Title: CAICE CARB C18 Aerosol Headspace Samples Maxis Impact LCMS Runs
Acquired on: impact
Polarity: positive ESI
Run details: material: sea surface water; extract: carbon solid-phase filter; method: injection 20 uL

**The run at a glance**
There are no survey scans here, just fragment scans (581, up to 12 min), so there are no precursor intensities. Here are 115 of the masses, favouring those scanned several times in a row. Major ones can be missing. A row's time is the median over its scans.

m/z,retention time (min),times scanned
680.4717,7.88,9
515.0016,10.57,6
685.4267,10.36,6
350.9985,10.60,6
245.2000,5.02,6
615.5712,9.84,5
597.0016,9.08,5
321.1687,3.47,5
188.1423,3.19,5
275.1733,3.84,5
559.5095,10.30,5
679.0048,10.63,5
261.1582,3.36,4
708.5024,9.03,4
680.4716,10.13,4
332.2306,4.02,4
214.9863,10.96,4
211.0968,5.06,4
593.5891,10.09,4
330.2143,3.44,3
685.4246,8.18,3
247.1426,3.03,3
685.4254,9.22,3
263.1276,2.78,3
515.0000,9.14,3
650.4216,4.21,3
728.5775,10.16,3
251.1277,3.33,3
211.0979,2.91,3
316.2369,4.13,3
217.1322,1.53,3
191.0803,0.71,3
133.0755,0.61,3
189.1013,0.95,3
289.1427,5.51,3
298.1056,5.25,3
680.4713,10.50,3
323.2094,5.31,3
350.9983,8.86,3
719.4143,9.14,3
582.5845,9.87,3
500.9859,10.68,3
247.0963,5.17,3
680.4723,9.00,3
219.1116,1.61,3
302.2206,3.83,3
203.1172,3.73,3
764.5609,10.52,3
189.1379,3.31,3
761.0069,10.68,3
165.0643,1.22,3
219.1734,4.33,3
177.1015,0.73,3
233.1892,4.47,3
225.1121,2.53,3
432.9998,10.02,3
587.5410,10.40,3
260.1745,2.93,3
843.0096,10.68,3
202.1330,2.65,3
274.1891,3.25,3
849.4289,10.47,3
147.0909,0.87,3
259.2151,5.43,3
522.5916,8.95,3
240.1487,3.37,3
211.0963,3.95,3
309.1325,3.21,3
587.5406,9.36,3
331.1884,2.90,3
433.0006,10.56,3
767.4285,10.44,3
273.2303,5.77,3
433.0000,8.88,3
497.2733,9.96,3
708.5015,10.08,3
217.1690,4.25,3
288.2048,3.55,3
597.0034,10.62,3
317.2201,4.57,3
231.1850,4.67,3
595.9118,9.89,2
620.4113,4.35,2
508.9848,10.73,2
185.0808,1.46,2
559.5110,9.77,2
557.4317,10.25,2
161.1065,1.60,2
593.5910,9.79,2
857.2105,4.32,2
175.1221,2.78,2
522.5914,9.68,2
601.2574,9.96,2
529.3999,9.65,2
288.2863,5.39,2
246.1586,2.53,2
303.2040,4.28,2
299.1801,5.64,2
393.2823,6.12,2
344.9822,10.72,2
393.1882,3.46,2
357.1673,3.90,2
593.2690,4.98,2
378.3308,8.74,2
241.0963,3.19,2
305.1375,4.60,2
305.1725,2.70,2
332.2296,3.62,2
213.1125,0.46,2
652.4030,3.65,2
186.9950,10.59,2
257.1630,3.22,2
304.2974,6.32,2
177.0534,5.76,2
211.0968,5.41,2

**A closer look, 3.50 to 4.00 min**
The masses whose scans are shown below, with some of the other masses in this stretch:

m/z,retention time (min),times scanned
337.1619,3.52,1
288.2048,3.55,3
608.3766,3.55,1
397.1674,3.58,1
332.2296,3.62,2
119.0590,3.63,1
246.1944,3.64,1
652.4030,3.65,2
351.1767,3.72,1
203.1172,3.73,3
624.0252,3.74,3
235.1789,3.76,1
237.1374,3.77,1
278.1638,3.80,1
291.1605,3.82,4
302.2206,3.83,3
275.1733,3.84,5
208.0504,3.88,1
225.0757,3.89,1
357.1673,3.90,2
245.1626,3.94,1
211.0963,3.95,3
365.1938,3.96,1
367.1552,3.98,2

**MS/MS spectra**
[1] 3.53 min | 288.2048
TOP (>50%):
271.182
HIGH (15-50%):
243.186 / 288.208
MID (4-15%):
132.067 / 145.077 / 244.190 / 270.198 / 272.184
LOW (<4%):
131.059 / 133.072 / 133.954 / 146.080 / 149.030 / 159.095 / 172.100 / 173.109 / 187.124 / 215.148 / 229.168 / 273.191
Likely formula C17H25N3O ([M+H]+, ion C17H26N3O+). (p = 0.74).
Assigned peaks: m/z 288.208 C17H26N3O+ precursor | m/z 271.182 C17H23N2O+ (loss of NH3) | m/z 270.198 C17H24N3+ (loss of H2O) | m/z 243.186 C16H23N2+ (loss of CH3NO) | m/z 145.077 C9H9N2+

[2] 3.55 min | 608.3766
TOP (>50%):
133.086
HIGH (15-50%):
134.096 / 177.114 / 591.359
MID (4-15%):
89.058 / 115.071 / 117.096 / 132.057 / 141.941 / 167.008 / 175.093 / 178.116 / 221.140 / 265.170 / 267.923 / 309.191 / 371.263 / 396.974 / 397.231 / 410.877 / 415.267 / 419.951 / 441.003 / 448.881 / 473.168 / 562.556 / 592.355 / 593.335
Likely HO-PEG13-OH, OCCOCCOCCOCCOCCOCCOCCOCCOCCOCCOCCOCCOCCO (C26H54O14, [M+NH4]+). (p = 0.86).
Assigned peaks: m/z 592.355 C25H54NO14+ (loss of CH4) | m/z 591.359 C26H55O14+ (loss of NH3) | m/z 309.191 C14H29O7+ | m/z 221.140 C10H21O5+ | m/z 177.114 C8H17O4+ | m/z 133.086 C6H13O3+ | m/z 89.058 C4H9O2+
Ranked candidates for C26H54O14 [M+NH4]+: 86% HO-PEG13-OH, OCCOCCOCCOCCOCCOCCOCCOCCOCCOCCOCCOCCOCCO | 14% none of these

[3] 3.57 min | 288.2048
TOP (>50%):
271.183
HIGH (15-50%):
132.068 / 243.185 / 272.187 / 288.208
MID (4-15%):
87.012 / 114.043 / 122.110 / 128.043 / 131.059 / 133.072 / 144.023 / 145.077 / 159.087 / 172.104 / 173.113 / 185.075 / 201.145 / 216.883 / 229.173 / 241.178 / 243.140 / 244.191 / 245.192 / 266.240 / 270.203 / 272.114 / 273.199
Ion formula probably C17H26N3O+. (p = 0.75).
Assigned peaks: m/z 288.208 C17H26N3O+ precursor | m/z 271.183 C17H23N2O+ (loss of NH3) | m/z 243.185 C16H23N2+ (loss of CH3NO) | m/z 145.077 C9H9N2+ | m/z 131.059 C8H7N2+

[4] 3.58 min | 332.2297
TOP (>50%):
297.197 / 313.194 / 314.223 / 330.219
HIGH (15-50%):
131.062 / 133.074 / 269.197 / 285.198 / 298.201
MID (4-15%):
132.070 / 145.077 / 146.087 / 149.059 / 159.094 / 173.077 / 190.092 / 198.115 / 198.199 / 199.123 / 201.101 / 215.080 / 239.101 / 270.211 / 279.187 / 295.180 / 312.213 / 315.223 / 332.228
Formula candidates: C19H30N3O2+, score 0.25. Neutral losses: H2O to 314.223, H2O + NH3 to 297.197.

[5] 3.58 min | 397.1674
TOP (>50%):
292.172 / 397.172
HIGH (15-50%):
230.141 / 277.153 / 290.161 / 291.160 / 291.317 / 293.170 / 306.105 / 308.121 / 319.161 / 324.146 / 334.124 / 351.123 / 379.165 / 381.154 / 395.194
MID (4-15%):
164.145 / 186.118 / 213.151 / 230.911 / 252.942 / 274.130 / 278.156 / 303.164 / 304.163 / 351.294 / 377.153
Neutral losses: C3H9NO2 to 306.105. Low-mass fragments fit 164.145 C11H18N+.

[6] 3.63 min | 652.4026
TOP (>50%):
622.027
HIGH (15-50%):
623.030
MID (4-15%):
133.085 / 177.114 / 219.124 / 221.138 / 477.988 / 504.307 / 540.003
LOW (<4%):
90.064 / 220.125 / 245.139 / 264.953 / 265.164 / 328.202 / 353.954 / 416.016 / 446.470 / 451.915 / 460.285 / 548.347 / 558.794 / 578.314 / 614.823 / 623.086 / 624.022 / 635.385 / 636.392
Ion formula probably C28H62NO15+. A better scan would help confirm this. Much of the strong signal is not assigned to this ion.

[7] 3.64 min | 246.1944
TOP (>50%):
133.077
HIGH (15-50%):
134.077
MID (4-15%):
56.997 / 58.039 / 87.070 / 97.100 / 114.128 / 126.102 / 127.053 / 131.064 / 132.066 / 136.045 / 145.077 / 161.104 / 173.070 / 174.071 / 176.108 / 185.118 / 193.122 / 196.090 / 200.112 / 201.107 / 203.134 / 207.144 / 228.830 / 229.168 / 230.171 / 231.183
Formula candidates: C15H24N3+, score 0.77. The first would be C15H23N3 as [M+H]+. Assuming C15H24N3+: fragments: 229.168 C15H21N2+, 145.077 C9H9N2+, 133.077 C8H9N2+, 127.053 C10H7+, 126.102 C6H12N3+, 114.128 C7H16N+, 97.100 C7H13+.

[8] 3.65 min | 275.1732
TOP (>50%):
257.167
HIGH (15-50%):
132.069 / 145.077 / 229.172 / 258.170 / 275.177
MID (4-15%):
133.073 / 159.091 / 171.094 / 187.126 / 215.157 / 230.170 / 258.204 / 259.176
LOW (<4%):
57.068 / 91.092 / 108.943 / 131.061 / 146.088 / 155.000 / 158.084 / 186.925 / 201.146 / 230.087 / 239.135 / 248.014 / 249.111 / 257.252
Tentatively 9-(1H-benzimidazol-2-yl)nonanoic acid, O=C(O)CCCCCCCCc1nc2ccccc2[nH]1 (C16H22N2O2, [M+H]+). (p = 0.70).
Assigned peaks: m/z 275.177 C16H23N2O2+ precursor | m/z 257.167 C16H21N2O+ (loss of H2O) | m/z 229.172 C15H21N2+ (loss of CH2O2) | m/z 171.094 C11H11N2+ | m/z 159.091 C10H11N2+ | m/z 145.077 C9H9N2+
Ranked candidates for C16H22N2O2 [M+H]+: 70% 9-(1H-benzimidazol-2-yl)nonanoic acid, O=C(O)CCCCCCCCc1nc2ccccc2[nH]1 | 30% none of these

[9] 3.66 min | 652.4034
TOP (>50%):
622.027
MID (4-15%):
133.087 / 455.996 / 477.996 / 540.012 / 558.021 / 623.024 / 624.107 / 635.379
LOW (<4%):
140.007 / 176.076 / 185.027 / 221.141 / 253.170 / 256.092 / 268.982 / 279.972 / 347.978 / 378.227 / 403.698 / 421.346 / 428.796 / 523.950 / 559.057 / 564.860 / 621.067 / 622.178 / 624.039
Ion formula probably C28H62NO15+. A better scan would help confirm this. Much of the strong signal is not assigned to this ion.

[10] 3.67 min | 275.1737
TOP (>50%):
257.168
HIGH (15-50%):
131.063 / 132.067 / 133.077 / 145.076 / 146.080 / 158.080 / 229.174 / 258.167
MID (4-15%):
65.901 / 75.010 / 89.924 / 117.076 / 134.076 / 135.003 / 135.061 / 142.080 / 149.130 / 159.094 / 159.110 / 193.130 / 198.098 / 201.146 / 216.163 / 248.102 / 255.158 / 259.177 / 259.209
Likely formula C16H22N2O2 ([M+H]+, ion C16H23N2O2+). Much of the strong signal is not assigned to this ion.

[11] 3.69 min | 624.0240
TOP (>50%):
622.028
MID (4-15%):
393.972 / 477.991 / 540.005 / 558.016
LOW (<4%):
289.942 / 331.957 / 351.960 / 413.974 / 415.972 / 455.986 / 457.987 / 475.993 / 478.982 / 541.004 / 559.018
Reads as inorganic or metal-containing ion. A better scan would help confirm this. (p = 0.63)

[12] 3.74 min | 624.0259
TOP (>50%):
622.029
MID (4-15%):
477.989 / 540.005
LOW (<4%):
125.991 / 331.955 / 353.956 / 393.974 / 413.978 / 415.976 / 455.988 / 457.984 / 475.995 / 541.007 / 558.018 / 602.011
Reads as inorganic or metal-containing ion. A better scan would help confirm this. (p = 0.59)

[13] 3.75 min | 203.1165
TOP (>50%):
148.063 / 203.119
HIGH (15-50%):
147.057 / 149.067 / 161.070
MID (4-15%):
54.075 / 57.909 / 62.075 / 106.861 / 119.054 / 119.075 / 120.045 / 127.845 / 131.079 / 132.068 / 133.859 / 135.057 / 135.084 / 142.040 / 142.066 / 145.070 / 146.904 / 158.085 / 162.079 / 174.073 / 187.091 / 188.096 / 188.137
Likely formula C12H14N2O ([M+H]+, ion C12H15N2O+). (p = 0.85). Class: Benzimidazoles.
Assigned peaks: m/z 203.119 C12H15N2O+ precursor | m/z 161.070 C9H9N2O+ (loss of C3H6) | m/z 147.057 C8H7N2O+ (loss of C4H8) | m/z 142.066 C10H8N+ (loss of C2H7NO) | m/z 135.057 C7H7N2O+ (loss of C5H8) | m/z 120.045 C7H6NO+ (loss of C5H9N)

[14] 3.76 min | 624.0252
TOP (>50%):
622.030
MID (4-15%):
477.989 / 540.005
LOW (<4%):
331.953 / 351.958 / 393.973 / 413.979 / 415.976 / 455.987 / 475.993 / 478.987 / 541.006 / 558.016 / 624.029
Reads as inorganic or metal-containing ion. A better scan would help confirm this. (p = 0.59)

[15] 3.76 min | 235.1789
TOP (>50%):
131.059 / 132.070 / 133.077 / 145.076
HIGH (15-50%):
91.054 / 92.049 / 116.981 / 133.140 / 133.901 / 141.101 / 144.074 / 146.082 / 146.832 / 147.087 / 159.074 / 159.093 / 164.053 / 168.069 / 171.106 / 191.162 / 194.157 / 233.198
Formula candidates: C14H23N2O+, score 0.19.

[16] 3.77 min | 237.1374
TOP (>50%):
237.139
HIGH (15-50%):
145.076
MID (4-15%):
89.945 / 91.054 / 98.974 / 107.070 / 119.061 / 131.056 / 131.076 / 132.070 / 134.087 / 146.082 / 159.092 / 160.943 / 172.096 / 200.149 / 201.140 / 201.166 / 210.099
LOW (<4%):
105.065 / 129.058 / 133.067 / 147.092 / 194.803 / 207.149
Ion formula probably C16H17N2+. (p = 0.69).
Assigned peaks: m/z 237.139 C16H17N2+ precursor | m/z 159.092 C10H11N2+ (loss of C6H6) | m/z 147.092 C9H11N2+ (loss of C7H6) | m/z 145.076 C9H9N2+ (loss of C7H8) | m/z 119.061 C7H7N2+ | m/z 91.054 C7H7+
Ranked candidates for C16H16N2 [M+H]+: 17% 3-(3-phenylpropyl)-2H-indazole, c1ccc(CCCc2[nH]nc3ccccc23)cc1 | 4% 1-(3-phenylpropyl)pyrrolo[1,2-a]pyrazine, c1ccc(CCCc2nccn3cccc23)cc1 | 79% none of these

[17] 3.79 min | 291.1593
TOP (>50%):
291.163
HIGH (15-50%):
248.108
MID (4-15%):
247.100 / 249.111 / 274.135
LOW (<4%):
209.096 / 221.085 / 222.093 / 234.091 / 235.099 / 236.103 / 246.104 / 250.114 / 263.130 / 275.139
Likely formula C18H18N4 ([M+H]+, ion C18H19N4+). (p = 0.76).
Assigned peaks: m/z 291.163 C18H19N4+ precursor | m/z 274.135 C18H16N3+ (loss of NH3) | m/z 247.100 C15H11N4+ (loss of C3H8) | m/z 235.099 C14H11N4+ (loss of C4H8)
Ranked candidates for C18H18N4 [M+H]+: 23% spiro[1,3-dihydroimidazo[4,5-b]phenazine-2,1'-cyclohexane], c1ccc2nc3cc4c(cc3nc2c1)NC1(CCCCC1)N4 | 77% none of these

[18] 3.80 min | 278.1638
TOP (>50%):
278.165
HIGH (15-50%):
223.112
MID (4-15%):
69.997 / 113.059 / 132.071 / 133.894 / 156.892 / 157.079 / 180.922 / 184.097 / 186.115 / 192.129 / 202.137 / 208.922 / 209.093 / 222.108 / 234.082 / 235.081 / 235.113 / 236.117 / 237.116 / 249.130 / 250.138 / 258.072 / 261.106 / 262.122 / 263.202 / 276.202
Ion formula probably C18H20N3+. Another ion of the same compound would help confirm this.

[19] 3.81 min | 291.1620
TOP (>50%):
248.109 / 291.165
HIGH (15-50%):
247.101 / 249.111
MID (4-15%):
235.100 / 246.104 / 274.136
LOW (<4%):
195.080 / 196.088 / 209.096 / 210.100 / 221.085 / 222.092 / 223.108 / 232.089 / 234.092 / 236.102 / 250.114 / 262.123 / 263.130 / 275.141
Formula candidates: C15H23N4S+, score 0.69; C17H24ClN2+, score 0.09. The first would be C15H22N4S as [M+H]+. Assuming C15H23N4S+: fragments: 274.136 C15H20N3S+, 247.101 C12H15N4S+, 246.104 C13H16N3S+, 235.100 C11H15N4S+. Neutral losses: NH3 to 274.136, C4H8 to 235.100.

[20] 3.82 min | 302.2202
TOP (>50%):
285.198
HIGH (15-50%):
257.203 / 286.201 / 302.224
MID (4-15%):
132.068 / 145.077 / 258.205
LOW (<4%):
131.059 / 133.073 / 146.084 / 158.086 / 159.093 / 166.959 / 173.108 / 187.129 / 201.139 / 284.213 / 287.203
Likely formula C18H27N3O ([M+H]+, ion C18H28N3O+). (p = 0.93).
Assigned peaks: m/z 302.224 C18H28N3O+ precursor | m/z 285.198 C18H25N2O+ (loss of NH3) | m/z 257.203 C17H25N2+ (loss of CH3NO) | m/z 145.077 C9H9N2+
Ranked candidates for C18H27N3O [M+H]+: 21% NC(=O)CCCCCCCCCCc1nc2ccccc2[nH]1 (in silico) | 79% none of these

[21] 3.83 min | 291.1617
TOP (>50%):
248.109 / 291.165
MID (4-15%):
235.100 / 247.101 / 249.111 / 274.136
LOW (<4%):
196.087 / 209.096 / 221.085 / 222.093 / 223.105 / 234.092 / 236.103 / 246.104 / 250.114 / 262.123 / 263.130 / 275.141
Formula candidates: C15H23N4S+, score 0.69; C17H24ClN2+, score 0.25. The first would be C15H22N4S as [M+H]+. Assuming C15H23N4S+: assigned ions: 274.136 C15H20N3S+, 247.101 C12H15N4S+, 246.104 C13H16N3S+, 235.100 C11H15N4S+. Neutral losses: NH3 to 274.136, C4H8 to 235.100.

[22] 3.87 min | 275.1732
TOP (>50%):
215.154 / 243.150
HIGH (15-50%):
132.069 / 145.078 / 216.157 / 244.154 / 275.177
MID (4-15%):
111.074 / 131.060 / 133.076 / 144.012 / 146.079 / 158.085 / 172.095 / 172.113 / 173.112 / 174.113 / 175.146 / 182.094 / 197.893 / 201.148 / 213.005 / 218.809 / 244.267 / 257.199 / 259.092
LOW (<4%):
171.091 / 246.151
Likely formula C16H22N2O2 ([M+H]+, ion C16H23N2O2+). (p = 0.96).
Assigned peaks: m/z 275.177 C16H23N2O2+ precursor | m/z 243.150 C15H19N2O+ (loss of CH4O) | m/z 215.154 C14H19N2+ (loss of C2H4O2) | m/z 175.146 C8H19N2O2+ | m/z 172.113 C12H14N+ | m/z 133.076 C8H9N2+ | m/z 131.060 C8H7N2+
Ranked candidates for C16H22N2O2 [M+H]+: 22% COC(=O)CCCCCCCc1nc2ccccc2[nH]1 (in silico) | 78% none of these

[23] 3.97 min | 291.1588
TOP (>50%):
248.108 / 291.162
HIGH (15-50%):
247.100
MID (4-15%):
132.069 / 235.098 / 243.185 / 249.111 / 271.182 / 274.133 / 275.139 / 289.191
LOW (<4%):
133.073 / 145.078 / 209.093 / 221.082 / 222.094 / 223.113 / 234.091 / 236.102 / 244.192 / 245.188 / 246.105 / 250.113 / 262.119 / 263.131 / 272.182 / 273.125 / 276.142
The ion is C18H19N4+. A better scan would help confirm this. (p = 0.93).
Assigned peaks: m/z 291.162 C18H19N4+ precursor | m/z 274.133 C18H16N3+ (loss of NH3) | m/z 247.100 C15H11N4+ (loss of C3H8) | m/z 246.105 C16H12N3+ (loss of C2H7N) | m/z 235.098 C14H11N4+ (loss of C4H8) | m/z 221.082 C13H9N4+ (loss of C5H10)
Ranked candidates for C18H18N4 [M+H]+: 19% spiro[1,3-dihydroimidazo[4,5-b]phenazine-2,1'-cyclohexane], c1ccc2nc3cc4c(cc3nc2c1)NC1(CCCCC1)N4 | 81% none of these

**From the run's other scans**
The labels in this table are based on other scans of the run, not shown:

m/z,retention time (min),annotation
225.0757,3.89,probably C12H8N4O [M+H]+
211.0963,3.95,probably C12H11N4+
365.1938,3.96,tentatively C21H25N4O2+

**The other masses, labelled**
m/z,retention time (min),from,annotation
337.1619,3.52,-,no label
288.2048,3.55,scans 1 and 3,probably C17H25N3O [M+H]+
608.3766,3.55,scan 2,"likely HO-PEG13-OH, C26H54O14 [M+NH4]+, usually a lab contaminant"
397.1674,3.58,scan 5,no label
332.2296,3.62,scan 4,no label
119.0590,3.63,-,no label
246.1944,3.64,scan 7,no label
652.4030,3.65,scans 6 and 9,"tentatively C28H62NO15+ (the spectrum may be mixed), in a PEG-type series, so probably a contaminant"
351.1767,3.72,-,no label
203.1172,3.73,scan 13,probably C12H14N2O [M+H]+
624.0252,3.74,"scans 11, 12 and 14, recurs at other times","probably an inorganic or metal-containing ion (perhaps background, or a peak's tail)"
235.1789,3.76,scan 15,no label
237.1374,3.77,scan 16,tentatively C16H17N2+
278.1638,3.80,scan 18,tentatively C18H20N3+
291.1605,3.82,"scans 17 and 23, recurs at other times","probably C18H18N4 [M+H]+ (perhaps background, or a peak's tail)"
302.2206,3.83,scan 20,probably C18H27N3O [M+H]+
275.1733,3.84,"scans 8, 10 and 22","tentatively 9-(1H-benzimidazol-2-yl)nonanoic acid, C16H22N2O2 [M+H]+"
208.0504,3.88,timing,probably [M+H-NH3]+ of the molecule that gives 225.0757 (C12H8N4O)
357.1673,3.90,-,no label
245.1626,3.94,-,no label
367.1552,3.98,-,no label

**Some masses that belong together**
- At 3.89 min, 2 masses probably come from one molecule, C12H8N4O: 225.0757 [M+H]+ and 208.0504 [M+H-NH3]+.